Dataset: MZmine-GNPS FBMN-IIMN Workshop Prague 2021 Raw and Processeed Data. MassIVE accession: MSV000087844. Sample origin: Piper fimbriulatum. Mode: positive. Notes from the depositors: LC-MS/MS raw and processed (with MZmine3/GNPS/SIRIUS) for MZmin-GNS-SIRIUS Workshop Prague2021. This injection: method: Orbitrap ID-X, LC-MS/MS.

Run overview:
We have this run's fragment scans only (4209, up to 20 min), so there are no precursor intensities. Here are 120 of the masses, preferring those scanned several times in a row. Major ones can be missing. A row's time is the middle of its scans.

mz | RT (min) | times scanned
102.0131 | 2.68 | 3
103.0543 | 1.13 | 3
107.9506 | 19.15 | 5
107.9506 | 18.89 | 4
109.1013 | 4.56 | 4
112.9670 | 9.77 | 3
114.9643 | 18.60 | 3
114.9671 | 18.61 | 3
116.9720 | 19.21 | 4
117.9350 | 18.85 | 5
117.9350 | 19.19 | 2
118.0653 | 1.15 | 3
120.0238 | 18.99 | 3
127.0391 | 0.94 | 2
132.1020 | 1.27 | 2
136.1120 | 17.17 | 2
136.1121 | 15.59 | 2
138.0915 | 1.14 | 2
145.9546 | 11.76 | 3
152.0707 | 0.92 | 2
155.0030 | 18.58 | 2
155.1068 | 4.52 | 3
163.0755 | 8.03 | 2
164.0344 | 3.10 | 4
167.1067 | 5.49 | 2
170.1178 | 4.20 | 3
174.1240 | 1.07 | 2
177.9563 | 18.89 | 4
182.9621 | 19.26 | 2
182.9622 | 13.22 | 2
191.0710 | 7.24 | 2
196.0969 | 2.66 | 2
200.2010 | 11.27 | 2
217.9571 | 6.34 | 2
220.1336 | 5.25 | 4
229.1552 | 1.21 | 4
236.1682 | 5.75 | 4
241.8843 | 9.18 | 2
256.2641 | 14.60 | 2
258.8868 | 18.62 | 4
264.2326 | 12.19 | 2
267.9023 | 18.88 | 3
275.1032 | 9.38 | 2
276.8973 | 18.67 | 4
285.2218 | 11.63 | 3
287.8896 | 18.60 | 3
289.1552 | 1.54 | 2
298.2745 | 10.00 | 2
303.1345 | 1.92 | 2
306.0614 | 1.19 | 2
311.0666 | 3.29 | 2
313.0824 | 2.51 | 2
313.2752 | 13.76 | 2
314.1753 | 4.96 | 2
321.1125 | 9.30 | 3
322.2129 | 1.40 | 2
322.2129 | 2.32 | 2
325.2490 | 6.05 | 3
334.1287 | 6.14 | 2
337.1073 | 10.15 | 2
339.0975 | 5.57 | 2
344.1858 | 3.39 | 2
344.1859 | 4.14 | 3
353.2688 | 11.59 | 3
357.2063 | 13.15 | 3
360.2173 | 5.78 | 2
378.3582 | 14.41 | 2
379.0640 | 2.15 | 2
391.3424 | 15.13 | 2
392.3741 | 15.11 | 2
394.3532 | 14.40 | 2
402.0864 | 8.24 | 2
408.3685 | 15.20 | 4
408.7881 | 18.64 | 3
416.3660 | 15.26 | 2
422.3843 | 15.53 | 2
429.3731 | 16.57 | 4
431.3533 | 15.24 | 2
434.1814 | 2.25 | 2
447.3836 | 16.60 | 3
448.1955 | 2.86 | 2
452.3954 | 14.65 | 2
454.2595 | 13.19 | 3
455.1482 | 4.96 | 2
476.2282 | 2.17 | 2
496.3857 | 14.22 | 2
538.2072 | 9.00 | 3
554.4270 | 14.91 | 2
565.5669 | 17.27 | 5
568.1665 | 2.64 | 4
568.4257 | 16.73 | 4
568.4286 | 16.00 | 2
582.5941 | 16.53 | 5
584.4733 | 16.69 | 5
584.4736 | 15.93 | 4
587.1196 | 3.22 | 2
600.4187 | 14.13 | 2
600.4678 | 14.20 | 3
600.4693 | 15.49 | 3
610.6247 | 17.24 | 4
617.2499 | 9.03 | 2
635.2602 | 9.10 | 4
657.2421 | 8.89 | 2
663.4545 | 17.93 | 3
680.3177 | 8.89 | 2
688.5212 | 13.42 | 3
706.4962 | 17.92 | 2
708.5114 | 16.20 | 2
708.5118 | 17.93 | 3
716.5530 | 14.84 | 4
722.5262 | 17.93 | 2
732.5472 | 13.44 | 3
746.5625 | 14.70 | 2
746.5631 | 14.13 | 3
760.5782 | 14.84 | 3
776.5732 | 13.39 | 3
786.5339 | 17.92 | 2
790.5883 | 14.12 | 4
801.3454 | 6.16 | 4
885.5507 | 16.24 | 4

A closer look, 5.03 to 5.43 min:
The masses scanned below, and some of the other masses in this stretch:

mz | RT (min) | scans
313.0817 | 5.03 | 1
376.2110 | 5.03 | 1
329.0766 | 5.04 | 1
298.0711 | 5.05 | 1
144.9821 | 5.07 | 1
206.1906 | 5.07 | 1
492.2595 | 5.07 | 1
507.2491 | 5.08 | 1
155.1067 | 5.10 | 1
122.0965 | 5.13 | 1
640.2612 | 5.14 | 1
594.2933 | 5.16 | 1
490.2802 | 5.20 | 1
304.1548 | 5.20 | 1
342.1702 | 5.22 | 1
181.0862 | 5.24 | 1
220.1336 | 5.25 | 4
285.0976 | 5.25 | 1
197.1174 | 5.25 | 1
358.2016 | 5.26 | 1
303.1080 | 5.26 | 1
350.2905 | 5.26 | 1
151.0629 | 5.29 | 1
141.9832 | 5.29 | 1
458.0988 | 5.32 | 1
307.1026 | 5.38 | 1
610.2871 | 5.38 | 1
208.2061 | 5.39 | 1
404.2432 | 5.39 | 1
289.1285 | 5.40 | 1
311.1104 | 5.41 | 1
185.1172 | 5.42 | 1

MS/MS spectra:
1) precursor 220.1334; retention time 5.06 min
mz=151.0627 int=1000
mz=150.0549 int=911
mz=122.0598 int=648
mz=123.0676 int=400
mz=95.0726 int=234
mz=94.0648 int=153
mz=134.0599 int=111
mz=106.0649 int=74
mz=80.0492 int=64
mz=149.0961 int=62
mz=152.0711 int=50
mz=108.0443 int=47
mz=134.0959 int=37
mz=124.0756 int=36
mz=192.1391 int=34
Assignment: Likely formula C13H17NO2 ([M+H]+, ion C13H18NO2+).
Assigned peaks:
  152.0711 = C8H10NO2+ loss of C5H8
  151.0627 = C8H9NO2+•
  150.0549 = C8H8NO2+ loss of C5H10
  149.0961 = C10H13O+ loss of C3H5NO
  134.0599 = C8H8NO+ loss of C5H10O
  123.0676 = C7H9NO+•
  122.0598 = C7H8NO+ loss of C6H10O
  108.0443 = C6H6NO+
  106.0649 = C7H8N+
  94.0648 = C6H8N+
  80.0492 = C5H6N+

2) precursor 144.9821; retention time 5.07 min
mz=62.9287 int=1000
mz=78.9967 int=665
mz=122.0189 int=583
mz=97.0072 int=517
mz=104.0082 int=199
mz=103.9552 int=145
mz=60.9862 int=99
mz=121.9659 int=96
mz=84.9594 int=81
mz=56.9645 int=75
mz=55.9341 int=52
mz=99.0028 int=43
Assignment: Reads as inorganic or metal-containing ion.

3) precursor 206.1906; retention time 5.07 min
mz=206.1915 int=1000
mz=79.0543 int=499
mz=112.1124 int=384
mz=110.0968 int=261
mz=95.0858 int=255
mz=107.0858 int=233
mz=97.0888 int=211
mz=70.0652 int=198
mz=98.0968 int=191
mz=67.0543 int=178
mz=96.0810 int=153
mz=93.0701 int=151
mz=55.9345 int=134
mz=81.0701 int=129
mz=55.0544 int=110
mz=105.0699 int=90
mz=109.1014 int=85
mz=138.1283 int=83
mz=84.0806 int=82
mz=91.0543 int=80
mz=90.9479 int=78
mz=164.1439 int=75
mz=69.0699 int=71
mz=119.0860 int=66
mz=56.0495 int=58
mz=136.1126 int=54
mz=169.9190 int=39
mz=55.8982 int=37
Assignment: Precursor loses C3H6 to 164.1439, C5H8 to 138.1283. By mass alone: 112.1124 C7H14N+, 109.1014 C8H13+, 107.0858 C8H11+, 105.0699 C8H9+, 98.0968 C6H12N+, 96.0810 C6H10N+, 95.0858 C7H11+, 93.0701 C7H9+, 91.0543 C7H7+, 84.0806 C5H10N+, 81.0701 C6H9+, 79.0543 C6H7+, 70.0652 C4H8N+, 69.0699 C5H9+, 67.0543 C5H7+, 56.0495 C3H6N+, 55.0544 C4H7+. Possible markers: 91.0543 (benzyl or tropylium), 84.0806 (lysine or pipecolate immonium), 70.0652 (proline immonium).

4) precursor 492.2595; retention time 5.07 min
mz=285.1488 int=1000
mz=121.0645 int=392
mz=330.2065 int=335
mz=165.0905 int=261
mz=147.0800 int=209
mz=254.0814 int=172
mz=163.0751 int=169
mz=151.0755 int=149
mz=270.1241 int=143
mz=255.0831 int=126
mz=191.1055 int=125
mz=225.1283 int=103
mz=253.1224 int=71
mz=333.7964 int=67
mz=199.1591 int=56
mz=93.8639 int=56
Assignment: Likely formula C26H37NO8 ([M+H]+, ion C26H38NO8+).
Structure candidates for C26H37NO8 [M+H]+, most likely first:
  17% COc1cc(CCc2ccc(OC3OC(CO)C(O)C(O)C3O)cc2)c(CCN(C)C)cc1OC (in silico)
  4% COc1ccc(CCN(C)C)c(CCc2ccc(OC3OC(CO)C(O)C(O)C3O)cc2)c1OC (in silico)
  79% something else
Assigned peaks:
  330.2065 = C20H28NO3+
  285.1488 = C18H21O3+
  270.1241 = C17H18O3+•
  254.0814 = C15H12NO3+
  253.1224 = C17H17O2+
  191.1055 = C12H15O2+
  165.0905 = C10H13O2+
  163.0751 = C10H11O2+
  151.0755 = C9H11O2+
  147.0800 = C10H11O+
  121.0645 = C8H9O+

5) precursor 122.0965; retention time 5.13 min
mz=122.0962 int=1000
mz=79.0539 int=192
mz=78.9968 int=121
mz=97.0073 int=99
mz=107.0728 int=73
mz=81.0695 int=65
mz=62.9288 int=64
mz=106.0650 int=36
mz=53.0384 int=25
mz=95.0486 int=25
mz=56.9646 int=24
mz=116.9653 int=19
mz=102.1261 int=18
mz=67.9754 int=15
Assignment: The ion is C8H12N+. Likely class: Pyridines and derivatives.
Assigned peaks:
  122.0962 = C8H12N+ (precursor)
  107.0728 = C7H9N+•
  106.0650 = C7H8N+ loss of CH4
  81.0695 = C6H9+ loss of C2H3N
  79.0539 = C6H7+ loss of C2H5N
  53.0384 = C4H5+ loss of C4H7N

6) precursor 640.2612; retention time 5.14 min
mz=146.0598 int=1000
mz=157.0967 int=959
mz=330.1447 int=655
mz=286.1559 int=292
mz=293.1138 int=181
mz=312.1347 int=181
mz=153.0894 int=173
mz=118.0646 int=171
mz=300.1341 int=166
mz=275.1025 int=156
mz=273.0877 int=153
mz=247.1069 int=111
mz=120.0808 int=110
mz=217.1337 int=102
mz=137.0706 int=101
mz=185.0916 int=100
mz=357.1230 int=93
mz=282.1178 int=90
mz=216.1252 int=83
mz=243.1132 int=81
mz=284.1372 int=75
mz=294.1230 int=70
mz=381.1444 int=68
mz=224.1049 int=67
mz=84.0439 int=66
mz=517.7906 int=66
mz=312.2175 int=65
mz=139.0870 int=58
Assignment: The ion is C30H42NO14+. This scan alone may not settle the call.
Assigned peaks:
  330.1447 = C19H22O5+•
  312.1347 = C19H20O4+•
  300.1341 = C18H20O4+•
  286.1559 = C18H22O3+•
  282.1178 = C10H20NO8+

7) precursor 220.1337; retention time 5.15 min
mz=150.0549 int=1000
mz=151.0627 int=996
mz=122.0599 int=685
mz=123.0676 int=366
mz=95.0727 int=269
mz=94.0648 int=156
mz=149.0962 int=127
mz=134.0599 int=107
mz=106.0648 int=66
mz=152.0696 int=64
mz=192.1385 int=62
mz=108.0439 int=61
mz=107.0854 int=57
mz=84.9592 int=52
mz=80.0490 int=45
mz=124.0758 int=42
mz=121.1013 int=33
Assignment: Likely formula C13H17NO2 ([M+H]+, ion C13H18NO2+).
Assigned peaks:
  192.1385 = C12H18NO+ loss of CO
  152.0696 = C8H10NO2+ loss of C5H8
  151.0627 = C8H9NO2+•
  150.0549 = C8H8NO2+ loss of C5H10
  149.0962 = C10H13O+ loss of C3H5NO
  134.0599 = C8H8NO+ loss of C5H10O
  124.0758 = C7H10NO+ loss of C6H8O
  123.0676 = C7H9NO+•
  122.0599 = C7H8NO+ loss of C6H10O
  108.0439 = C6H6NO+
  107.0854 = C8H11+
  106.0648 = C7H8N+
  94.0648 = C6H8N+
  80.0490 = C5H6N+

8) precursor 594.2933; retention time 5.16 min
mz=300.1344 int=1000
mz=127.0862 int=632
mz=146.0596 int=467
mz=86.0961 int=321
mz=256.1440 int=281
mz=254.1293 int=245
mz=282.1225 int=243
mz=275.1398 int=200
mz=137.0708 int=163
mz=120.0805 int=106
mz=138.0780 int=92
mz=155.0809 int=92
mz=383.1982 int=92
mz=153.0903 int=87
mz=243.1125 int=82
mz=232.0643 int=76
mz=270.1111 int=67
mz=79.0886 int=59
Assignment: By mass alone: 155.0809 C7H11N2O2+, 137.0708 C7H9N2O+, 127.0862 C6H11N2O+, 120.0805 C8H10N+, 86.0961 C5H12N+. Possible markers: 86.0961 (leucine or isoleucine immonium).

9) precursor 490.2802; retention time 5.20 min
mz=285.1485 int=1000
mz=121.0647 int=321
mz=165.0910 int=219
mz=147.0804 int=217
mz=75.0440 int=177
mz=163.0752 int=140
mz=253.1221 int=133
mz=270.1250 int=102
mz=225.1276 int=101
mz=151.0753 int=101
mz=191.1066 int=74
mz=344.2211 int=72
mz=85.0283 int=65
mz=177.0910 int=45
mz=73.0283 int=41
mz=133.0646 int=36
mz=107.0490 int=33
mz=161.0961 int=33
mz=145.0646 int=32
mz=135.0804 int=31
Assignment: Tentative composition C27H40NO7+.
Assigned peaks:
  344.2211 = C21H30NO3+
  285.1485 = C18H21O3+
  270.1250 = C17H18O3+•
  253.1221 = C17H17O2+
  225.1276 = C16H17O+
  191.1066 = C12H15O2+
  177.0910 = C11H13O2+
  165.0910 = C10H13O2+
  163.0752 = C10H11O2+
  151.0753 = C9H11O2+
  147.0804 = C10H11O+
  121.0647 = C8H9O+
  85.0283 = C4H5O2+
  75.0440 = C3H7O2+
  73.0283 = C3H5O2+

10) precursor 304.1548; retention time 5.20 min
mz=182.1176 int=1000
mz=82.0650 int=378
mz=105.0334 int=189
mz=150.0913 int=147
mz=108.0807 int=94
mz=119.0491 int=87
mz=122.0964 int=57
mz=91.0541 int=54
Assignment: Cocaine, C17H21NO4, [M+H]+, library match (level 2). SMILES c1ccccc1C(=O)OC1CC2CCC(C1C(=O)OC)N2C A positional isomer or stereoisomer could give the same spectrum. Compound class: Benzene and substituted derivatives.
Assigned peaks:
  182.1176 = C10H16NO2+ (*C1CC2CCC(C1C(=O)OC)N2C)
  150.0913 = C9H12NO+
  122.0964 = C8H12N+
  119.0491 = C8H7O+
  108.0807 = C7H10N+
  105.0334 = C7H5O+ benzoyl
  91.0541 = C7H7+
  82.0650 = C5H8N+

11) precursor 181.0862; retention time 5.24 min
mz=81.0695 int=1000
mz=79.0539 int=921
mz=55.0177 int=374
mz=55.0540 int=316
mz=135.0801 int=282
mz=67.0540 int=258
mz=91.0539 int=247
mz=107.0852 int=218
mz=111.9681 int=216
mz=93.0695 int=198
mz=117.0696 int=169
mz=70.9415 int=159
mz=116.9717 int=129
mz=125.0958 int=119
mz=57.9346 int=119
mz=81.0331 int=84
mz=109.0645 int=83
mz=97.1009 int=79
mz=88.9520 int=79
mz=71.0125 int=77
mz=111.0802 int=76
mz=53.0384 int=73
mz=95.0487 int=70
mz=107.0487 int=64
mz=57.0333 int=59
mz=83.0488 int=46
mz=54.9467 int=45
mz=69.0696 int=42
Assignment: The ion is C10H13O3+.
Assigned peaks:
  135.0801 = C9H11O+ loss of CH2O2
  125.0958 = C8H13O+ loss of C2O2
  117.0696 = C9H9+ loss of CH2O2 + H2O
  111.0802 = C7H11O+ loss of C3H2O2
  109.0645 = C7H9O+ loss of C3H4O2
  107.0852 = C8H11+ loss of C2H2O3
  107.0487 = C7H7O+ loss of C3H6O2
  97.1009 = C7H13+ loss of C3O3
  95.0487 = C6H7O+ loss of C4H6O2
  93.0695 = C7H9+ loss of C3H4O3
  91.0539 = C7H7+ loss of C3H6O3
  83.0488 = C5H7O+ loss of C5H6O2
  81.0695 = C6H9+
  81.0331 = C5H5O+
  79.0539 = C6H7+
  71.0125 = C3H3O2+
  69.0696 = C5H9+
  67.0540 = C5H7+
  57.0333 = C3H5O+
  55.0540 = C4H7+
  55.0177 = C3H3O+
  53.0384 = C4H5+

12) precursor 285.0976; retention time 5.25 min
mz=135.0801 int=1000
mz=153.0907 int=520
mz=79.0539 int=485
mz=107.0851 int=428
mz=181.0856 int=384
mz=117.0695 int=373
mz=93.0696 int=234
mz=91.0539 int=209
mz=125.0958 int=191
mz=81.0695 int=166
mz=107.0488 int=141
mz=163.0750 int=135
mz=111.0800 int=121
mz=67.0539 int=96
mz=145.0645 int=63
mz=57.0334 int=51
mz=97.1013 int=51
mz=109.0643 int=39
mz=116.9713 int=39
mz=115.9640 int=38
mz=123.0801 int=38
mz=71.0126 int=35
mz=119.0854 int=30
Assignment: The ion is C13H17O7+.
Assigned peaks:
  181.0856 = C10H13O3+
  163.0750 = C10H11O2+
  153.0907 = C9H13O2+
  145.0645 = C10H9O+
  135.0801 = C9H11O+
  125.0958 = C8H13O+
  117.0695 = C9H9+
  111.0800 = C7H11O+
  107.0851 = C8H11+
  107.0488 = C7H7O+
  97.1013 = C7H13+
  93.0696 = C7H9+
  91.0539 = C7H7+
  81.0695 = C6H9+
  79.0539 = C6H7+
  67.0539 = C5H7+
  57.0334 = C3H5O+

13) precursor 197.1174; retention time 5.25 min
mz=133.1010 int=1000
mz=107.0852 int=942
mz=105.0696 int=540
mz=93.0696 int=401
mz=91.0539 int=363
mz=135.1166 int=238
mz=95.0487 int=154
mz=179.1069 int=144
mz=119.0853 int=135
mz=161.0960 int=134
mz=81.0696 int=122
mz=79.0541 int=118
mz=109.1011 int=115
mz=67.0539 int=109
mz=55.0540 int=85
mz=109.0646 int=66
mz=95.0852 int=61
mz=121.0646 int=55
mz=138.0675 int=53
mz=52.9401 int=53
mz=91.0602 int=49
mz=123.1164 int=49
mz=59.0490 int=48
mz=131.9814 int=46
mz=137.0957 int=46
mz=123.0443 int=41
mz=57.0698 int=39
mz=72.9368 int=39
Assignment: C11H16O3, [M+H]+: Loliolide or an isomer (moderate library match). CC1(C)CC(O)CC2(C)OC(=O)C=C12. Compound class: Organoheterocyclic compounds / Benzofurans.
Assigned peaks:
  179.1069 = C11H15O2+ loss of H2O
  161.0960 = C11H13O+ loss of 2 H2O
  137.0957 = C9H13O+ loss of C2H4O2
  135.1166 = C10H15+ loss of CH2O3
  133.1010 = C10H13+ loss of CH2O2 + H2O
  123.1164 = C9H15+ loss of C2H2O3
  123.0443 = C7H7O2+ loss of C4H10O
  121.0646 = C8H9O+ loss of C3H8O2
  119.0853 = C9H11+ loss of C2H6O3
  109.1011 = C8H13+ loss of C3H4O3
  109.0646 = C7H9O+ loss of C4H8O2
  107.0852 = C8H11+ loss of C3H6O3
  105.0696 = C8H9+ loss of C3H8O3
  95.0852 = C7H11+
  95.0487 = C6H7O+
  93.0696 = C7H9+
  91.0539 = C7H7+
  81.0696 = C6H9+
  79.0541 = C6H7+

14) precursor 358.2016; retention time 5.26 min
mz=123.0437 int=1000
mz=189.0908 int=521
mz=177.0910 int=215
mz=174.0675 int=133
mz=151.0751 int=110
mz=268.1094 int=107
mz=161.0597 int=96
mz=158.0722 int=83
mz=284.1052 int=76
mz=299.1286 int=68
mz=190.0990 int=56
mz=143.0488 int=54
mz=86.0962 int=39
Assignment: The ion is C21H28NO4+.
Assigned peaks:
  268.1094 = C17H16O3+•
  189.0908 = C12H13O2+
  177.0910 = C11H13O2+
  174.0675 = C11H10O2+•
  161.0597 = C10H9O2+
  151.0751 = C9H11O2+
  143.0488 = C10H7O+
  123.0437 = C7H7O2+

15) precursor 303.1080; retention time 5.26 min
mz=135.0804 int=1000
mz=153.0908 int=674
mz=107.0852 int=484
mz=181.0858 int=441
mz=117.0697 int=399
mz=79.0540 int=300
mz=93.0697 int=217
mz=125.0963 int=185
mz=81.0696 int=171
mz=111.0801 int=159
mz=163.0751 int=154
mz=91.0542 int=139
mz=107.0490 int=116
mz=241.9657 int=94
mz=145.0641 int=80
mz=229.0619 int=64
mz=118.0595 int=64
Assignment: The ion is C13H19O8+. Likely class: Carboxylic acids and derivatives.
Assigned peaks:
  181.0858 = C10H13O3+
  163.0751 = C10H11O2+
  153.0908 = C9H13O2+
  145.0641 = C10H9O+
  135.0804 = C9H11O+
  125.0963 = C8H13O+
  117.0697 = C9H9+
  111.0801 = C7H11O+
  107.0852 = C8H11+
  107.0490 = C7H7O+
  93.0697 = C7H9+
  91.0542 = C7H7+
  81.0696 = C6H9+
  79.0540 = C6H7+

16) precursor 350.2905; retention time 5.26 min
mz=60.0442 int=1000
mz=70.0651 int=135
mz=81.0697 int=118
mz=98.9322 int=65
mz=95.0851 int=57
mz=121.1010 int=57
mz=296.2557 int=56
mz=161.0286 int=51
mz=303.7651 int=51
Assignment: Tentative composition C18H40NO5+.
Assigned peaks:
  121.1010 = C9H13+
  95.0851 = C7H11+
  81.0697 = C6H9+
  70.0651 = C4H8N+
  60.0442 = C2H6NO+

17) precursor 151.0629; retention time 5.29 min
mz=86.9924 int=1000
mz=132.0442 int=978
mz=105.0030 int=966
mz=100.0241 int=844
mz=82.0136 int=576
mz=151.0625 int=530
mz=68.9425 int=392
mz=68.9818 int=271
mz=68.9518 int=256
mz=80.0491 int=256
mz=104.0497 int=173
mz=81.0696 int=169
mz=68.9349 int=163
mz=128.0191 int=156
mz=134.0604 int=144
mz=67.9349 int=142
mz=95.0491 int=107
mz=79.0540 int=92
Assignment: By mass alone: 104.0497 C7H6N+, 95.0491 C6H7O+, 81.0696 C6H9+, 80.0491 C5H6N+, 79.0540 C6H7+.

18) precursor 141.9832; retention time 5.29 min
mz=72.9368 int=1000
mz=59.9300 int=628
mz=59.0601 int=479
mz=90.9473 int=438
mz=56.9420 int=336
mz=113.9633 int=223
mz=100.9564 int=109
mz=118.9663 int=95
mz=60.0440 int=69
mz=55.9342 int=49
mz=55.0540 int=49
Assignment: Reads as inorganic or metal-containing ion.

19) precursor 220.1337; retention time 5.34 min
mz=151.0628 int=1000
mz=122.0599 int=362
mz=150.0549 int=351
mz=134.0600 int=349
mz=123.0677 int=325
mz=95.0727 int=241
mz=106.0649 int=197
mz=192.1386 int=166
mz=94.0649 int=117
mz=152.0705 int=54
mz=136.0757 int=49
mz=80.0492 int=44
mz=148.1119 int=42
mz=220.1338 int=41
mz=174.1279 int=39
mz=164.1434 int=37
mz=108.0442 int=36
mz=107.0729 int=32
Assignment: Likely formula C13H17NO2 ([M+H]+, ion C13H18NO2+).
Assigned peaks:
  220.1338 = C13H18NO2+ (precursor)
  192.1386 = C12H18NO+ loss of CO
  152.0705 = C8H10NO2+ loss of C5H8
  151.0628 = C8H9NO2+•
  150.0549 = C8H8NO2+ loss of C5H10
  148.1119 = C10H14N+ loss of C3H4O2
  136.0757 = C8H10NO+ loss of C5H8O
  134.0600 = C8H8NO+ loss of C5H10O
  123.0677 = C7H9NO+•
  122.0599 = C7H8NO+ loss of C6H10O
  106.0649 = C7H8N+
  94.0649 = C6H8N+
  80.0492 = C5H6N+

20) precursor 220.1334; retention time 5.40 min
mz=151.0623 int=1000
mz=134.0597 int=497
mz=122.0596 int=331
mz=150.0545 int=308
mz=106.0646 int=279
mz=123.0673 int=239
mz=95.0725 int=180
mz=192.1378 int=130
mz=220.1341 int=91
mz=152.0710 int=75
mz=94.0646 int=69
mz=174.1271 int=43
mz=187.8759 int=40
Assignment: Likely formula C13H17NO2 ([M+H]+, ion C13H18NO2+).
Assigned peaks:
  220.1341 = C13H18NO2+ (precursor)
  192.1378 = C12H18NO+ loss of CO
  174.1271 = C12H16N+ loss of CH2O2
  152.0710 = C8H10NO2+ loss of C5H8
  151.0623 = C8H9NO2+•
  150.0545 = C8H8NO2+ loss of C5H10
  134.0597 = C8H8NO+ loss of C5H10O
  123.0673 = C7H9NO+•
  122.0596 = C7H8NO+ loss of C6H10O
  106.0646 = C7H8N+
  94.0646 = C6H8N+

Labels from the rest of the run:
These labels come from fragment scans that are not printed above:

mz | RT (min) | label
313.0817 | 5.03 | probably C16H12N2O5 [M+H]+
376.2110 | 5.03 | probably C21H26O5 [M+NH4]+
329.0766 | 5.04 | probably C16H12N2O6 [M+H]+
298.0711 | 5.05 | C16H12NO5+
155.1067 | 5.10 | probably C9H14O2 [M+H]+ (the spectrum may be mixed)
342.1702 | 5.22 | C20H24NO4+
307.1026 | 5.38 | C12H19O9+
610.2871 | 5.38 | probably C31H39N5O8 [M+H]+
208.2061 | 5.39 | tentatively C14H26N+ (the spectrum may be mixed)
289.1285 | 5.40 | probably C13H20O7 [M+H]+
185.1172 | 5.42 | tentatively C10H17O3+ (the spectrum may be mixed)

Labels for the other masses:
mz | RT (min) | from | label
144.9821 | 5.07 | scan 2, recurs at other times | probably an inorganic or metal-containing ion (perhaps background, or a peak's tail)
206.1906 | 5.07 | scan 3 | no label
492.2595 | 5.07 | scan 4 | probably C26H37NO8 [M+H]+
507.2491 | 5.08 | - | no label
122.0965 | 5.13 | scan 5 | C8H12N+
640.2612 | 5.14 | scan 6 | probably C30H42NO14+
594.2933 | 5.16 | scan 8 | no label
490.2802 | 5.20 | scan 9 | tentatively C27H40NO7+
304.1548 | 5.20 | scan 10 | putatively Cocaine, C17H21NO4 [M+H]+
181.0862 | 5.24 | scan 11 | C10H13O3+
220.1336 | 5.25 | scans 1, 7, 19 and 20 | probably C13H17NO2 [M+H]+
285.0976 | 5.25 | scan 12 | C13H17O7+
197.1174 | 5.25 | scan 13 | tentatively Loliolide or an isomer, C11H16O3 [M+H]+
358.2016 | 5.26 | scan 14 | C21H28NO4+
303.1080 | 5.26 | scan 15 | C13H19O8+
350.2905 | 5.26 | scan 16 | tentatively C18H40NO5+
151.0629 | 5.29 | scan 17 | no label
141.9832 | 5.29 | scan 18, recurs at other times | probably an inorganic or metal-containing ion (perhaps background, or a peak's tail)
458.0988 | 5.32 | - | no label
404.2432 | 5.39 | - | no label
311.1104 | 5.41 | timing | probably [M+Na]+ of the molecule that gives 289.1285 (C13H20O7)

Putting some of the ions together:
- At 5.40 min, 2 masses probably come from one molecule, C13H20O7: 289.1285 [M+H]+ and 311.1104 [M+Na]+.